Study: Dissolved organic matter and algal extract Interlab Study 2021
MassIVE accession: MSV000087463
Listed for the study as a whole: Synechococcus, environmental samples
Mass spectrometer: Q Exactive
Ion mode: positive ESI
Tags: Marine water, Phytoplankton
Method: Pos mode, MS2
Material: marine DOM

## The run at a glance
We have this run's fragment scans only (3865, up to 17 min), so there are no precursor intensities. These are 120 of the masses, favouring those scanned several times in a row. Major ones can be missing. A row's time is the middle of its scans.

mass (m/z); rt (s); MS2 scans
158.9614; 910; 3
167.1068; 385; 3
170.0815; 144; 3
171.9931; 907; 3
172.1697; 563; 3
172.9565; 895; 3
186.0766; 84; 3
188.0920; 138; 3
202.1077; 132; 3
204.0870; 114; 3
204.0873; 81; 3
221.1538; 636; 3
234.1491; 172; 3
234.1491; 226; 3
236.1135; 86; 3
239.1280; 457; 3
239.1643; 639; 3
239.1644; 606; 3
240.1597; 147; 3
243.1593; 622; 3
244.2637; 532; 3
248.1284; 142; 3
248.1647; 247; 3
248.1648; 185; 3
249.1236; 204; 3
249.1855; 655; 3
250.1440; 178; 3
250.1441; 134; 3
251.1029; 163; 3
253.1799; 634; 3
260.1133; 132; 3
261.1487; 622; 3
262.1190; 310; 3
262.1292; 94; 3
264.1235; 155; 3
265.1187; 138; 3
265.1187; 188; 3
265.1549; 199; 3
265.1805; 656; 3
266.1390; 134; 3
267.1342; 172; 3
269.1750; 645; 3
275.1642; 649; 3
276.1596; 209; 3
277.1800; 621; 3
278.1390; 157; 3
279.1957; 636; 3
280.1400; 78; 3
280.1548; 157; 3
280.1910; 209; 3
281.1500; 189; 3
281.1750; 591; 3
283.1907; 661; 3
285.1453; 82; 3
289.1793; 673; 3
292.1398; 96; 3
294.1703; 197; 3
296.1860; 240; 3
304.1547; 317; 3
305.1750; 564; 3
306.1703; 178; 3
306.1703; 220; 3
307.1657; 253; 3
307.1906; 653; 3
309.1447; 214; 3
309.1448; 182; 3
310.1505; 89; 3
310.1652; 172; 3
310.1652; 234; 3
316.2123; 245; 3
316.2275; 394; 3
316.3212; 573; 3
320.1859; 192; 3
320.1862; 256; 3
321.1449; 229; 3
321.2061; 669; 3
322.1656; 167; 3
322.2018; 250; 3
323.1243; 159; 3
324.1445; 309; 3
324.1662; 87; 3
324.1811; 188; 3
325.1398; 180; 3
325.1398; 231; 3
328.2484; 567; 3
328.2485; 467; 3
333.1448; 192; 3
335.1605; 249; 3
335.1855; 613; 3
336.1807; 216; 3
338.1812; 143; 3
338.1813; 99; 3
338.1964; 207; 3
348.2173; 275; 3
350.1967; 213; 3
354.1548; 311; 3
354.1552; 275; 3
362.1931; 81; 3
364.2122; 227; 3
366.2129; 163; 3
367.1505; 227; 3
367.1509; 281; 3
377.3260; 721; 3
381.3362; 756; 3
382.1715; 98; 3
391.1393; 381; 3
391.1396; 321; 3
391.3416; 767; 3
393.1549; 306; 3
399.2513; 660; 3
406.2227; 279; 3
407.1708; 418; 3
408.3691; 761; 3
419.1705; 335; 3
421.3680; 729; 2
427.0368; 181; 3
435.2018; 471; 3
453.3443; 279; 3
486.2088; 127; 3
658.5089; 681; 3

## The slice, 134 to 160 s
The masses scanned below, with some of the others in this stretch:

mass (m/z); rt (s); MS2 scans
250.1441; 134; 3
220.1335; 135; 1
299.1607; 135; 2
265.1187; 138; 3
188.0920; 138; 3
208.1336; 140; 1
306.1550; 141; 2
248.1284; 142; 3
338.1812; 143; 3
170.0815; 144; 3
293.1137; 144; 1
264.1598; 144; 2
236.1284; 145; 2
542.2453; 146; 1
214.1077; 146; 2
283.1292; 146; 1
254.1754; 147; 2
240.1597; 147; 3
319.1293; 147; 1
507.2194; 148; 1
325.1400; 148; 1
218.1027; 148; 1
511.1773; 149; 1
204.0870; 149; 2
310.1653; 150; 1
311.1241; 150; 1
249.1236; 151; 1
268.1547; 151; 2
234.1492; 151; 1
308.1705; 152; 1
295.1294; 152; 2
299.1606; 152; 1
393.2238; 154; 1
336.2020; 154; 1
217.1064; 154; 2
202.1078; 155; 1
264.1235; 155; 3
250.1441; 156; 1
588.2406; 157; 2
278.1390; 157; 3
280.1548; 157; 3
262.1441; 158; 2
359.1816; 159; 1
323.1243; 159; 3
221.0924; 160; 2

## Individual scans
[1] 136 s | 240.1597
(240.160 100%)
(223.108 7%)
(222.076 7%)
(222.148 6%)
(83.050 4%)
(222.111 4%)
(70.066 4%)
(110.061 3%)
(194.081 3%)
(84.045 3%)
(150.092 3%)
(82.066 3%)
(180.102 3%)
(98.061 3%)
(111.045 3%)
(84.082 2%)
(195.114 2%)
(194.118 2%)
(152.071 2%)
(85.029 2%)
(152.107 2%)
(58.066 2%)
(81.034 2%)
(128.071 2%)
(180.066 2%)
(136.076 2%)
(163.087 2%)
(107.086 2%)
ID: C13H22NO3+; most likely C13H21NO3 as [M+H]+. No structure assigned.
Peak assignments:
m/z 58.066 C3H8N+
m/z 70.066 C4H8N+
m/z 81.034 C5H5O+
m/z 82.066 C5H8N+
m/z 83.050 C5H7O+
m/z 84.045 C4H6NO+
m/z 84.082 C5H10N+
m/z 85.029 C4H5O2+
m/z 98.061 C5H8NO+
m/z 107.086 C8H11+
m/z 110.061 C6H8NO+
m/z 111.045 C6H7O2+
m/z 128.071 C6H10NO2+
m/z 136.076 C8H10NO+
m/z 150.092 C9H12NO+ (loss of C4H10O2)
m/z 152.071 C8H10NO2+ (loss of C5H12O)
m/z 152.107 C9H14NO+ (loss of C4H8O2)
m/z 180.102 C10H14NO2+ (loss of C3H8O)
m/z 194.118 C11H16NO2+ (loss of C2H6O)
m/z 240.160 C13H22NO3+ precursor

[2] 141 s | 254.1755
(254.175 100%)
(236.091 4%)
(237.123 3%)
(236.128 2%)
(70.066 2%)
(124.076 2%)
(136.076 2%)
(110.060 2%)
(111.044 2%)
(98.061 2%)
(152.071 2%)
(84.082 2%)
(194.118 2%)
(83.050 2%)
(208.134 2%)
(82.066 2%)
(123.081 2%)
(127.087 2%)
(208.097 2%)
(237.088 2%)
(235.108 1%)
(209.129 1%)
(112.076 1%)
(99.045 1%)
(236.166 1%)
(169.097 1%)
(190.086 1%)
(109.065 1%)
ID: Tentative composition C14H24NO3+.
Peak assignments:
m/z 70.066 C4H8N+
m/z 82.066 C5H8N+
m/z 83.050 C5H7O+
m/z 84.082 C5H10N+
m/z 98.061 C5H8NO+
m/z 99.045 C5H7O2+
m/z 109.065 C7H9O+
m/z 110.060 C6H8NO+
m/z 111.044 C6H7O2+
m/z 112.076 C6H10NO+
m/z 124.076 C7H10NO+
m/z 136.076 C8H10NO+
m/z 152.071 C8H10NO2+
m/z 194.118 C11H16NO2+ (loss of C3H8O)
m/z 208.134 C12H18NO2+ (loss of C2H6O)
m/z 236.166 C14H22NO2+ (loss of H2O)
m/z 254.175 C14H24NO3+ precursor
Candidates for C14H23NO3 [M+H]+, with the chance of each:
CCCC(=NOCC)C1=C(O)CC(C)(C)CC1=O: 0.06
CC(C)C1CC(C2CC(C(C)C)C(=O)O2)NC1=O: 0.04
other: 0.90

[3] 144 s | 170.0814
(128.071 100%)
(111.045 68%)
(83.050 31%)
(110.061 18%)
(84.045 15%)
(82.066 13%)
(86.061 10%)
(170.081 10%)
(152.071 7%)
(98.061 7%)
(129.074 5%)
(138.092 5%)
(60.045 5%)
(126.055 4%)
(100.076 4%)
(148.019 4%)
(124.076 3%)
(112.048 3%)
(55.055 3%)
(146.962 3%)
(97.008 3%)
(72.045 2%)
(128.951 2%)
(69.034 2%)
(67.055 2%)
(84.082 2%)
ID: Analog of 2-Acetamidophenol (CC(=O)Nc1ccccc1O); mass difference +18.0106, +H2O. That gives C8H12NO3+. The formula is firmer than the structure.
Peak assignments:
m/z 67.055 C5H7+
m/z 82.066 C5H8N+ (loss of C3H4O3)
m/z 83.050 C5H7O+ (loss of C3H5NO2)
m/z 98.061 C5H8NO+ (loss of C3H4O2)
m/z 100.076 C5H10NO+ (loss of C3H2O2)
m/z 110.061 C6H8NO+ (loss of C2H4O2)
m/z 111.045 C6H7O2+ (loss of C2H5NO)
m/z 128.071 C6H10NO2+ (loss of C2H2O)
m/z 152.071 C8H10NO2+ (loss of H2O)
m/z 170.081 C8H12NO3+ precursor

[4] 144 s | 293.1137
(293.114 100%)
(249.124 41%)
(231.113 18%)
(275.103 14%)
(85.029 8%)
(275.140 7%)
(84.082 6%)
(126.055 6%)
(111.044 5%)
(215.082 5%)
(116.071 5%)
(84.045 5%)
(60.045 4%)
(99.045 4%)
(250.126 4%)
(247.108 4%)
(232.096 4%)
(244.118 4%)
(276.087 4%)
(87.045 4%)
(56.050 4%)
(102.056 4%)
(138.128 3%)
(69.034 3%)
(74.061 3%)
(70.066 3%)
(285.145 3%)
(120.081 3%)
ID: Ion formula C14H17N2O5+; adduct and structure open.
Peak assignments:
m/z 56.050 C3H6N+
m/z 60.045 C2H6NO+
m/z 69.034 C4H5O+
m/z 70.066 C4H8N+
m/z 74.061 C3H8NO+
m/z 84.045 C4H6NO+
m/z 84.082 C5H10N+
m/z 85.029 C4H5O2+
m/z 87.045 C4H7O2+
m/z 99.045 C5H7O2+
m/z 102.056 C4H8NO2+
m/z 111.044 C6H7O2+
m/z 116.071 C5H10NO2+
m/z 120.081 C8H10N+
m/z 126.055 C6H8NO2+
m/z 215.082 C12H11N2O2+ (loss of C2H6O3)
m/z 231.113 C13H15N2O2+ (loss of CH2O3)
m/z 232.096 C13H14NO3+ (loss of CH3NO2)
m/z 247.108 C13H15N2O3+ (loss of CH2O2)
m/z 249.124 C13H17N2O3+ (loss of CO2)
m/z 275.103 C14H15N2O4+ (loss of H2O)
m/z 276.087 C14H14NO5+ (loss of NH3)
m/z 293.114 C14H17N2O5+ precursor

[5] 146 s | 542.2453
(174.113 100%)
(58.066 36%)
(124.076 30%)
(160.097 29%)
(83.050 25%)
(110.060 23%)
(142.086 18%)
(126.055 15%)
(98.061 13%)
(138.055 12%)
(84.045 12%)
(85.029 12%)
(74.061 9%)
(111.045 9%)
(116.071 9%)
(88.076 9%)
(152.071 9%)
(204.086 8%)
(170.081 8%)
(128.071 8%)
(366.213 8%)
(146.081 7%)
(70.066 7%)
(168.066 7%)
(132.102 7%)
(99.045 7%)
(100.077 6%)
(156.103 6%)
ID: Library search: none. Ranked ion formulas (unconfirmed): C22H40NO14+, score 0.72; C26H40NO9S+, score 0.16. Assuming C22H40NO14+: peaks explained: 366.213 C16H32NO8+, 174.113 C8H16NO3+, 170.081 C8H12NO3+, 168.066 C8H10NO3+, 160.097 C7H14NO3+, 156.103 C8H14NO2+, 152.071 C8H10NO2+, 111.045 C6H7O2+, 99.045 C5H7O2+, 85.029 C4H5O2+, 83.050 C5H7O+.

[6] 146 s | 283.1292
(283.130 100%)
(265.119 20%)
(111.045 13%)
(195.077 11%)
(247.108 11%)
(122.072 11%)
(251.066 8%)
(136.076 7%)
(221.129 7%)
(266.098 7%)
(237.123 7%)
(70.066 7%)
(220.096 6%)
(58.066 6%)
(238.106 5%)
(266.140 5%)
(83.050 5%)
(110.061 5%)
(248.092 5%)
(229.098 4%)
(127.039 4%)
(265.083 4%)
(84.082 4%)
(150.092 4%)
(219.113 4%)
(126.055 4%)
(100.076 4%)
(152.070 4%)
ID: Ion formula C13H19N2O5+; adduct and structure open.
Peak assignments:
m/z 58.066 C3H8N+
m/z 70.066 C4H8N+
m/z 83.050 C5H7O+
m/z 84.082 C5H10N+
m/z 100.076 C5H10NO+
m/z 110.061 C6H8NO+
m/z 111.045 C6H7O2+
m/z 126.055 C6H8NO2+
m/z 127.039 C6H7O3+
m/z 136.076 C8H10NO+
m/z 150.092 C9H12NO+
m/z 152.070 C8H10NO2+
m/z 195.077 C9H11N2O3+ (loss of C4H8O2)
m/z 219.113 C12H15N2O2+ (loss of CH2O2 + H2O)
m/z 221.129 C12H17N2O2+ (loss of CH2O3)
m/z 229.098 C13H13N2O2+ (loss of 3 H2O)
m/z 247.108 C13H15N2O3+ (loss of 2 H2O)
m/z 248.092 C13H14NO4+ (loss of H2O + NH3)
m/z 265.119 C13H17N2O4+ (loss of H2O)
m/z 283.130 C13H19N2O5+ precursor

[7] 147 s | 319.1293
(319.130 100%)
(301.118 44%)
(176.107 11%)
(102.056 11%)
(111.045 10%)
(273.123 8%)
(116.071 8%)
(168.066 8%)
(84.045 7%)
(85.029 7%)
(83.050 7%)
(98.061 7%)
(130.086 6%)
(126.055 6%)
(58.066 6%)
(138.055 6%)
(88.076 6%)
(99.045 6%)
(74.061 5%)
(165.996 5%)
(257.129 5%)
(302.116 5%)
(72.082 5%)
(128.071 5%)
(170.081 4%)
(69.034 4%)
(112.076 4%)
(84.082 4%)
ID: Tentative composition C16H19N2O5+.
Peak assignments:
m/z 58.066 C3H8N+
m/z 69.034 C4H5O+
m/z 72.082 C4H10N+
m/z 74.061 C3H8NO+
m/z 83.050 C5H7O+
m/z 84.045 C4H6NO+
m/z 84.082 C5H10N+
m/z 85.029 C4H5O2+
m/z 88.076 C4H10NO+
m/z 98.061 C5H8NO+
m/z 99.045 C5H7O2+
m/z 102.056 C4H8NO2+
m/z 111.045 C6H7O2+
m/z 112.076 C6H10NO+
m/z 116.071 C5H10NO2+
m/z 126.055 C6H8NO2+
m/z 128.071 C6H10NO2+
m/z 130.086 C6H12NO2+
m/z 138.055 C7H8NO2+
m/z 168.066 C8H10NO3+
m/z 170.081 C8H12NO3+
m/z 257.129 C15H17N2O2+ (loss of CH2O3)
m/z 273.123 C15H17N2O3+ (loss of CH2O2)
m/z 301.118 C16H17N2O4+ (loss of H2O)
m/z 319.130 C16H19N2O5+ precursor

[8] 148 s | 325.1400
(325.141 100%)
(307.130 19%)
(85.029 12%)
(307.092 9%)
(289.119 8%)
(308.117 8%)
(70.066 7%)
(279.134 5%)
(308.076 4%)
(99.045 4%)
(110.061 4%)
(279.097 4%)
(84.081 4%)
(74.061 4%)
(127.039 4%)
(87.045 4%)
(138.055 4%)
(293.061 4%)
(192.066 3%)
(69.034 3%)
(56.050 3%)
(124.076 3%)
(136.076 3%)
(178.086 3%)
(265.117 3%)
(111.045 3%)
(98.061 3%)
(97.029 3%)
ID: Ion formula C15H21N2O6+; adduct and structure open.
Peak assignments:
m/z 56.050 C3H6N+
m/z 69.034 C4H5O+
m/z 70.066 C4H8N+
m/z 74.061 C3H8NO+
m/z 84.081 C5H10N+
m/z 85.029 C4H5O2+
m/z 87.045 C4H7O2+
m/z 97.029 C5H5O2+
m/z 98.061 C5H8NO+
m/z 99.045 C5H7O2+
m/z 110.061 C6H8NO+
m/z 111.045 C6H7O2+
m/z 124.076 C7H10NO+
m/z 127.039 C6H7O3+
m/z 136.076 C8H10NO+
m/z 138.055 C7H8NO2+
m/z 178.086 C10H12NO2+
m/z 192.066 C10H10NO3+
m/z 279.097 C13H15N2O5+ (loss of C2H6O)
m/z 279.134 C14H19N2O4+ (loss of CH2O2)
m/z 289.119 C15H17N2O4+ (loss of 2 H2O)
m/z 307.130 C15H19N2O5+ (loss of H2O)
m/z 325.141 C15H21N2O6+ precursor

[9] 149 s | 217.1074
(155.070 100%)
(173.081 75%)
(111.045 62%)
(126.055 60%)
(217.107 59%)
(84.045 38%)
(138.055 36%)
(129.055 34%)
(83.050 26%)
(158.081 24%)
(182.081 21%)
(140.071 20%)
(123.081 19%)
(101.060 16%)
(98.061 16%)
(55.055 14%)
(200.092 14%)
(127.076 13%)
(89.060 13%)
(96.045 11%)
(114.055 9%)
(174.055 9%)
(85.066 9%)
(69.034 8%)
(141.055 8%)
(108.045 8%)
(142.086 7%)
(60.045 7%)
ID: Tentative composition C10H17O5+.
Peak assignments:
m/z 55.055 C4H7+
m/z 69.034 C4H5O+
m/z 83.050 C5H7O+
m/z 85.066 C5H9O+
m/z 89.060 C4H9O2+
m/z 101.060 C5H9O2+
m/z 111.045 C6H7O2+
m/z 127.076 C7H11O2+ (loss of C3H6O3)
m/z 129.055 C6H9O3+ (loss of C4H8O2)
m/z 141.055 C7H9O3+ (loss of C3H8O2)
m/z 155.070 C8H11O3+ (loss of C2H6O2)
m/z 173.081 C8H13O4+ (loss of C2H4O)
m/z 217.107 C10H17O5+ precursor

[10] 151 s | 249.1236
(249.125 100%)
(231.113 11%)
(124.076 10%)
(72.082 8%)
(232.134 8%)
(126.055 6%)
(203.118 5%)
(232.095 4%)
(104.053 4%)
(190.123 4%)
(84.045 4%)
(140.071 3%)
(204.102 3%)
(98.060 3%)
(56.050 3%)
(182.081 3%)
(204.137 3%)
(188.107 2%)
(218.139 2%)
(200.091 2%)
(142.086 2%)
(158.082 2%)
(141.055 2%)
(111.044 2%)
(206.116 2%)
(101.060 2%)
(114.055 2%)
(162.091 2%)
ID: Tentative composition C13H17N2O3+.
Peak assignments:
m/z 56.050 C3H6N+
m/z 72.082 C4H10N+
m/z 84.045 C4H6NO+
m/z 98.060 C5H8NO+
m/z 101.060 C5H9O2+
m/z 111.044 C6H7O2+
m/z 114.055 C5H8NO2+
m/z 124.076 C7H10NO+
m/z 126.055 C6H8NO2+
m/z 140.071 C7H10NO2+
m/z 141.055 C7H9O3+
m/z 142.086 C7H12NO2+
m/z 158.082 C7H12NO3+ (loss of C6H5N)
m/z 162.091 C10H12NO+ (loss of C3H5NO2)
m/z 182.081 C9H12NO3+ (loss of C4H5N)
m/z 188.107 C12H14NO+ (loss of CH3NO2)
m/z 190.123 C12H16NO+ (loss of CHNO2)
m/z 203.118 C12H15N2O+ (loss of CH2O2)
m/z 204.102 C12H14NO2+ (loss of CH3NO)
m/z 231.113 C13H15N2O2+ (loss of H2O)
m/z 249.125 C13H17N2O3+ precursor

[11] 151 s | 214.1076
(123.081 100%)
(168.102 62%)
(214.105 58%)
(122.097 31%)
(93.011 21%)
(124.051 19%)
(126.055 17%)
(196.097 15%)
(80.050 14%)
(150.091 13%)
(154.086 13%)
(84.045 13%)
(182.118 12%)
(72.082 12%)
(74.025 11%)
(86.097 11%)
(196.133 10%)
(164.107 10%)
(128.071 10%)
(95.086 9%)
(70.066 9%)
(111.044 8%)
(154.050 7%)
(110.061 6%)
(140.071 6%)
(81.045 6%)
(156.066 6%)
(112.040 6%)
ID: Level 3: C10H15NO4 | [M+H]+ | kainic acid or isomer | C=C(C)C1CNC(C(=O)O)C1CC(=O)O. Belongs to Carboxylic acids and derivatives.
Peak assignments:
m/z 80.050 C5H6N+
m/z 84.045 C4H6NO+
m/z 86.097 C5H12N+
m/z 95.086 C7H11+
m/z 111.044 C6H7O2+
m/z 112.040 C5H6NO2+
m/z 122.097 C8H12N+ (loss of C2H4O4)
m/z 126.055 C6H8NO2+ (loss of C4H8O2)
m/z 128.071 C6H10NO2+ (loss of C4H6O2)
m/z 140.071 C7H10NO2+ (loss of C3H6O2)
m/z 150.091 C9H12NO+ (loss of CH2O2 + H2O)
m/z 154.050 C7H8NO3+ (loss of C3H8O)
m/z 154.086 C8H12NO2+ (loss of C2H4O2)
m/z 168.102 C9H14NO2+ (loss of CH2O2)
m/z 196.097 C10H14NO3+ (loss of H2O)

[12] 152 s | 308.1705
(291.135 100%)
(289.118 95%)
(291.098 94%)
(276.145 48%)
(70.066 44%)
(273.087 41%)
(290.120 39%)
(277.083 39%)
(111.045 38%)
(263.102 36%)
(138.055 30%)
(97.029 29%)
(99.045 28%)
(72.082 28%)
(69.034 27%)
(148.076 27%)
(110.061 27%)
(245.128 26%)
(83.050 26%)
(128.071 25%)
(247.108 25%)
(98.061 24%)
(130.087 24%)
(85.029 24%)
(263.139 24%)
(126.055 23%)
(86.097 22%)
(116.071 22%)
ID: Tentative composition C13H26NO7+. This spectrum alone may not be enough to confirm it.
Peak assignments:
m/z 69.034 C4H5O+
m/z 83.050 C5H7O+
m/z 85.029 C4H5O2+
m/z 97.029 C5H5O2+
m/z 99.045 C5H7O2+
m/z 111.045 C6H7O2+
m/z 276.145 C12H22NO6+ (loss of CH4O)

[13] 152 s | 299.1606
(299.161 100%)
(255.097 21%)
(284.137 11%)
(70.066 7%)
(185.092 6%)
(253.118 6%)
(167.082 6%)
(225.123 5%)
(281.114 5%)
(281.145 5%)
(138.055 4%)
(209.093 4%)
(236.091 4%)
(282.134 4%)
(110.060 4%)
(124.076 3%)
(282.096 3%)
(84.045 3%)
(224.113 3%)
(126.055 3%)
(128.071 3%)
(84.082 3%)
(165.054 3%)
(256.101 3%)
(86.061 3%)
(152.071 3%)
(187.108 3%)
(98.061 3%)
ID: Tentative composition C14H23N2O5+.
Peak assignments:
m/z 70.066 C4H8N+
m/z 84.045 C4H6NO+
m/z 84.082 C5H10N+
m/z 86.061 C4H8NO+
m/z 98.061 C5H8NO+
m/z 110.060 C6H8NO+
m/z 124.076 C7H10NO+
m/z 126.055 C6H8NO2+
m/z 128.071 C6H10NO2+
m/z 138.055 C7H8NO2+
m/z 152.071 C8H10NO2+
m/z 165.054 C9H9O3+
m/z 167.082 C8H11N2O2+
m/z 185.092 C8H13N2O3+
m/z 187.108 C8H15N2O3+
m/z 209.093 C10H13N2O3+ (loss of C4H10O2)
m/z 225.123 C11H17N2O3+ (loss of C3H6O2)
m/z 236.091 C12H14NO4+
m/z 253.118 C12H17N2O4+ (loss of C2H6O)
m/z 255.097 C11H15N2O5+ (loss of C3H8)
m/z 282.134 C14H20NO5+ (loss of NH3)
m/z 284.137 C13H20N2O5+•
m/z 299.161 C14H23N2O5+ precursor

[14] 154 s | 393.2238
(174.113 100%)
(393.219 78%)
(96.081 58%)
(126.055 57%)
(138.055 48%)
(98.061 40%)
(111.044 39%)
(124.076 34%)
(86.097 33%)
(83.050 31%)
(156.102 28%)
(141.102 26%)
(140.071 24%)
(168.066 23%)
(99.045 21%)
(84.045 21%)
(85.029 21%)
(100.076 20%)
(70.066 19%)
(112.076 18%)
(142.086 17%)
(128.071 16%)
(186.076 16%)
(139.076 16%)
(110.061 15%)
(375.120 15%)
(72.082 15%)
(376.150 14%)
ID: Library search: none. Ranked ion formulas (unconfirmed): C17H33N2O8+, score 0.36. Low-mass fragments fit 100.076 C5H10NO+, 99.045 C5H7O2+, 98.061 C5H8NO+, 96.081 C6H10N+, 86.097 C5H12N+, 85.029 C4H5O2+, 84.045 C4H6NO+, 83.050 C5H7O+, 72.082 C4H10N+, 70.066 C4H8N+. Commonly read as 86.097 (leucine or isoleucine immonium), 84.045 (glutamate or glutamine fragment), 70.066 (proline immonium), though other structures fit.

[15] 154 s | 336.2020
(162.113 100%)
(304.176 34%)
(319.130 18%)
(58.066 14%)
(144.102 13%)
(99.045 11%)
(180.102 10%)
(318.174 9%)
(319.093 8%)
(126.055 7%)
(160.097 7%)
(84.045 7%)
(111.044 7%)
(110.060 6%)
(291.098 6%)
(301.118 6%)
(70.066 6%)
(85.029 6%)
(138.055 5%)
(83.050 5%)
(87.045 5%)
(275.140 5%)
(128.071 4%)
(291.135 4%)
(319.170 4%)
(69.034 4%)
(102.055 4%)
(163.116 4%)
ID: C15H30NO7+; most likely C15H29NO7 as [M+H]+. No structure assigned.
Peak assignments:
m/z 58.066 C3H8N+
m/z 69.034 C4H5O+
m/z 70.066 C4H8N+
m/z 83.050 C5H7O+
m/z 84.045 C4H6NO+
m/z 85.029 C4H5O2+
m/z 87.045 C4H7O2+
m/z 99.045 C5H7O2+
m/z 110.060 C6H8NO+
m/z 111.044 C6H7O2+
m/z 126.055 C6H8NO2+
m/z 128.071 C6H10NO2+
m/z 138.055 C7H8NO2+
m/z 144.102 C7H14NO2+
m/z 160.097 C7H14NO3+
m/z 162.113 C7H16NO3+
m/z 180.102 C10H14NO2+
m/z 304.176 C14H26NO6+ (loss of CH4O)

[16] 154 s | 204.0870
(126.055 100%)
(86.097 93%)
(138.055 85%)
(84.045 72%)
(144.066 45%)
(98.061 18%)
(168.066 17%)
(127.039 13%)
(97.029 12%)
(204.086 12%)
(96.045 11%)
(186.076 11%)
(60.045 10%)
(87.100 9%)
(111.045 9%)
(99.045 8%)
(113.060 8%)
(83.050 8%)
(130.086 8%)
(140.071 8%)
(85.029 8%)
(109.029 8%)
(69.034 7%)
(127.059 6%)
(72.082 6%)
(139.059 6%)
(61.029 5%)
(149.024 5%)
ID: [M+H-H2O]+ of C8H15NO6; probably N-acetylglucosamine, CC(=O)NC1C(O)OC(CO)C(O)C1O or a near isomer. Likely class: Organooxygen compounds.
Peak assignments:
m/z 60.045 C2H6NO+
m/z 61.029 C2H5O2+
m/z 69.034 C4H5O+
m/z 72.082 C4H10N+
m/z 83.050 C5H7O+
m/z 84.045 C4H6NO+
m/z 85.029 C4H5O2+
m/z 86.097 C5H12N+
m/z 96.045 C5H6NO+
m/z 97.029 C5H5O2+
m/z 98.061 C5H8NO+
m/z 99.045 C5H7O2+
m/z 109.029 C6H5O2+
m/z 111.045 C6H7O2+ (loss of C2H7NO3)
m/z 113.060 C6H9O2+ (loss of C2H5NO3)
m/z 126.055 C6H8NO2+ (loss of C2H6O3)
m/z 127.039 C6H7O3+ (loss of C2H7NO2)
m/z 130.086 C6H12NO2+ (loss of C2H2O3)
m/z 138.055 C7H8NO2+
m/z 140.071 C7H10NO2+ (loss of CH2O2 + H2O)
m/z 144.066 C6H10NO3+ (loss of C2H4O2)
m/z 168.066 C8H10NO3+ (loss of 2 H2O)
m/z 186.076 C8H12NO4+ (loss of H2O)
m/z 204.086 C8H14NO5+ precursor
Candidates for C8H15NO6 [M+H-H2O]+, with the chance of each:
N-acetylglucosamine, CC(=O)NC1C(O)OC(CO)C(O)C1O: 0.22
N-Acetyl-D-Mannosamine, CC(=O)NC(C=O)C(O)C(O)C(O)CO: 0.05
other: 0.73

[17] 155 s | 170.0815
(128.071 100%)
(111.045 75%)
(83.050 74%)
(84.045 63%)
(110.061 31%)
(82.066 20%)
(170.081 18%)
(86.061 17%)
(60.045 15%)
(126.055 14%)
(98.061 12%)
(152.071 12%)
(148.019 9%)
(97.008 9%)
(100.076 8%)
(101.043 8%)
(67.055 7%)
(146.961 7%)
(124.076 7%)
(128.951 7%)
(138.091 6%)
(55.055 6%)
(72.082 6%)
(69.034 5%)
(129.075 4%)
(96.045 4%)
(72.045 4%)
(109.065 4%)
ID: Ion formula C8H12NO3+; adduct and structure open.
Peak assignments:
m/z 55.055 C4H7+
m/z 60.045 C2H6NO+
m/z 67.055 C5H7+
m/z 69.034 C4H5O+
m/z 72.045 C3H6NO+ (loss of C5H6O2)
m/z 72.082 C4H10N+ (loss of C4H2O3)
m/z 82.066 C5H8N+ (loss of C3H4O3)
m/z 83.050 C5H7O+ (loss of C3H5NO2)
m/z 84.045 C4H6NO+ (loss of C4H6O2)
m/z 86.061 C4H8NO+ (loss of C4H4O2)
m/z 96.045 C5H6NO+ (loss of C3H6O2)
m/z 98.061 C5H8NO+ (loss of C3H4O2)
m/z 100.076 C5H10NO+ (loss of C3H2O2)
m/z 110.061 C6H8NO+ (loss of C2H4O2)
m/z 111.045 C6H7O2+ (loss of C2H5NO)
m/z 124.076 C7H10NO+ (loss of CH2O2)
m/z 126.055 C6H8NO2+ (loss of C2H4O)
m/z 128.071 C6H10NO2+ (loss of C2H2O)
m/z 152.071 C8H10NO2+ (loss of H2O)
m/z 170.081 C8H12NO3+ precursor

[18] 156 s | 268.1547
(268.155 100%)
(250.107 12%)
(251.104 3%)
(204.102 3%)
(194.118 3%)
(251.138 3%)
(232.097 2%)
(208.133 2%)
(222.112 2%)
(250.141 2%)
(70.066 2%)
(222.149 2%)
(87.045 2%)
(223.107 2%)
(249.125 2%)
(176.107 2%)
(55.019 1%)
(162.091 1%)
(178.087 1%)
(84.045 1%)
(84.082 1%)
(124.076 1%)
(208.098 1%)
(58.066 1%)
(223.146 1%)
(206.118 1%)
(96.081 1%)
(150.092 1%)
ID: Ion formula C14H22NO4+; adduct and structure open. Another ion of the same compound would help confirm this.

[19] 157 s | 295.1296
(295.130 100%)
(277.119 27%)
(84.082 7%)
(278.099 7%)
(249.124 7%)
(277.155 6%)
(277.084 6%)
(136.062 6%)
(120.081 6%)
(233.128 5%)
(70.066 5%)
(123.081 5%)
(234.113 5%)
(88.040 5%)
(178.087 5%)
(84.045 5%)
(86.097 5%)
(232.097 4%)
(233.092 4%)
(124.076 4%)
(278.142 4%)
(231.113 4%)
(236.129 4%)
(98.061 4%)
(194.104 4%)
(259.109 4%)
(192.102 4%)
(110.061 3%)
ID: Tentative composition C14H19N2O5+.
Peak assignments:
m/z 70.066 C4H8N+
m/z 84.045 C4H6NO+
m/z 84.082 C5H10N+
m/z 86.097 C5H12N+
m/z 88.040 C3H6NO2+
m/z 98.061 C5H8NO+
m/z 110.061 C6H8NO+
m/z 120.081 C8H10N+
m/z 124.076 C7H10NO+
m/z 136.062 C4H10NO4+
m/z 178.087 C10H12NO2+
m/z 192.102 C11H14NO2+
m/z 231.113 C13H15N2O2+ (loss of CH2O2 + H2O)
m/z 232.097 C13H14NO3+ (loss of CH5NO2)
m/z 233.092 C12H13N2O3+ (loss of C2H6O2)
m/z 234.113 C13H16NO3+ (loss of CH3NO2)
m/z 236.129 C13H18NO3+ (loss of CHNO2)
m/z 249.124 C13H17N2O3+ (loss of CH2O2)
m/z 259.109 C14H15N2O3+ (loss of 2 H2O)
m/z 277.119 C14H17N2O4+ (loss of H2O)
m/z 295.130 C14H19N2O5+ precursor

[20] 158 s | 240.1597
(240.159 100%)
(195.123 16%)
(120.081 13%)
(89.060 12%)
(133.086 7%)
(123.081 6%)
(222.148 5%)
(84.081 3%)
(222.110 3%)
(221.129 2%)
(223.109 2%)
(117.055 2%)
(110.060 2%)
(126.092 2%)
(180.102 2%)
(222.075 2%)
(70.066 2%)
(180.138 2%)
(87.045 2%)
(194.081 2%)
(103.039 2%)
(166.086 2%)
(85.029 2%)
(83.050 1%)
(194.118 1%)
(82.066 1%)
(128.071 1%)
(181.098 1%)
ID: C13H22NO3+; most likely C13H21NO3 as [M+H]+. No structure assigned.
Peak assignments:
m/z 70.066 C4H8N+
m/z 82.066 C5H8N+
m/z 83.050 C5H7O+
m/z 84.081 C5H10N+
m/z 85.029 C4H5O2+
m/z 87.045 C4H7O2+
m/z 103.039 C4H7O3+
m/z 110.060 C6H8NO+
m/z 117.055 C5H9O3+
m/z 120.081 C8H10N+
m/z 126.092 C7H12NO+
m/z 128.071 C6H10NO2+
m/z 166.086 C9H12NO2+ (loss of C4H10O)
m/z 180.102 C10H14NO2+ (loss of C3H8O)
m/z 180.138 C11H18NO+ (loss of C2H4O2)
m/z 194.118 C11H16NO2+ (loss of C2H6O)
m/z 222.148 C13H20NO2+ (loss of H2O)
m/z 240.159 C13H22NO3+ precursor

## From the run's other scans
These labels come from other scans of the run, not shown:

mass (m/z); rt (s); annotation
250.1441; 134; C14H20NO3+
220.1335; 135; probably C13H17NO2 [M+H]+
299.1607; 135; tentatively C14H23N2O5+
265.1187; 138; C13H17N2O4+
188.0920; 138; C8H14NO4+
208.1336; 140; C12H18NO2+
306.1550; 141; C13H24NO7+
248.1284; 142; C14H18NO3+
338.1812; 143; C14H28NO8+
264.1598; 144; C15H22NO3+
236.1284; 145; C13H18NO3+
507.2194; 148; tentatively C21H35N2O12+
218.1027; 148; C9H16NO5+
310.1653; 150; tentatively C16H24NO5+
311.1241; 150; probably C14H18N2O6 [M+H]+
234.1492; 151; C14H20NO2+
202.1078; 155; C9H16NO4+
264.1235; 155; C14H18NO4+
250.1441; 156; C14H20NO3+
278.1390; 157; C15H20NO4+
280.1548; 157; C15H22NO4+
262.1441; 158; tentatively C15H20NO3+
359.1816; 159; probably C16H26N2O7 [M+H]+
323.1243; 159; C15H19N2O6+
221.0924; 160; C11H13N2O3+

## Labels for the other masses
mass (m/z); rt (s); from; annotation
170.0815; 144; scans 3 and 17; C8H12NO3+
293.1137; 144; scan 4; C14H17N2O5+
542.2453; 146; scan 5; unassigned
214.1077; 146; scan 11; tentatively kainic acid or an isomer, C10H15NO4 [M+H]+
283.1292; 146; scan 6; C13H19N2O5+
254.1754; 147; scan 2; tentatively C14H24NO3+
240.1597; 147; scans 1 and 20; probably C13H21NO3 [M+H]+
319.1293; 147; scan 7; tentatively C16H19N2O5+
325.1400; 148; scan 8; C15H21N2O6+
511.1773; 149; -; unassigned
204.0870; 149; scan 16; likely N-acetylglucosamine or an isomer, C8H15NO6 [M+H-H2O]+
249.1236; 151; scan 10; tentatively C13H17N2O3+
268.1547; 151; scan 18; probably C14H22NO4+
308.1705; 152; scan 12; tentatively C13H26NO7+
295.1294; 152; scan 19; tentatively C14H19N2O5+
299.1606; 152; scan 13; tentatively C14H23N2O5+
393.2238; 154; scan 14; unassigned
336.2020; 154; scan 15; probably C15H29NO7 [M+H]+
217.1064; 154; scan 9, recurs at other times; tentatively C10H17O5+ (perhaps background, or a peak's tail)
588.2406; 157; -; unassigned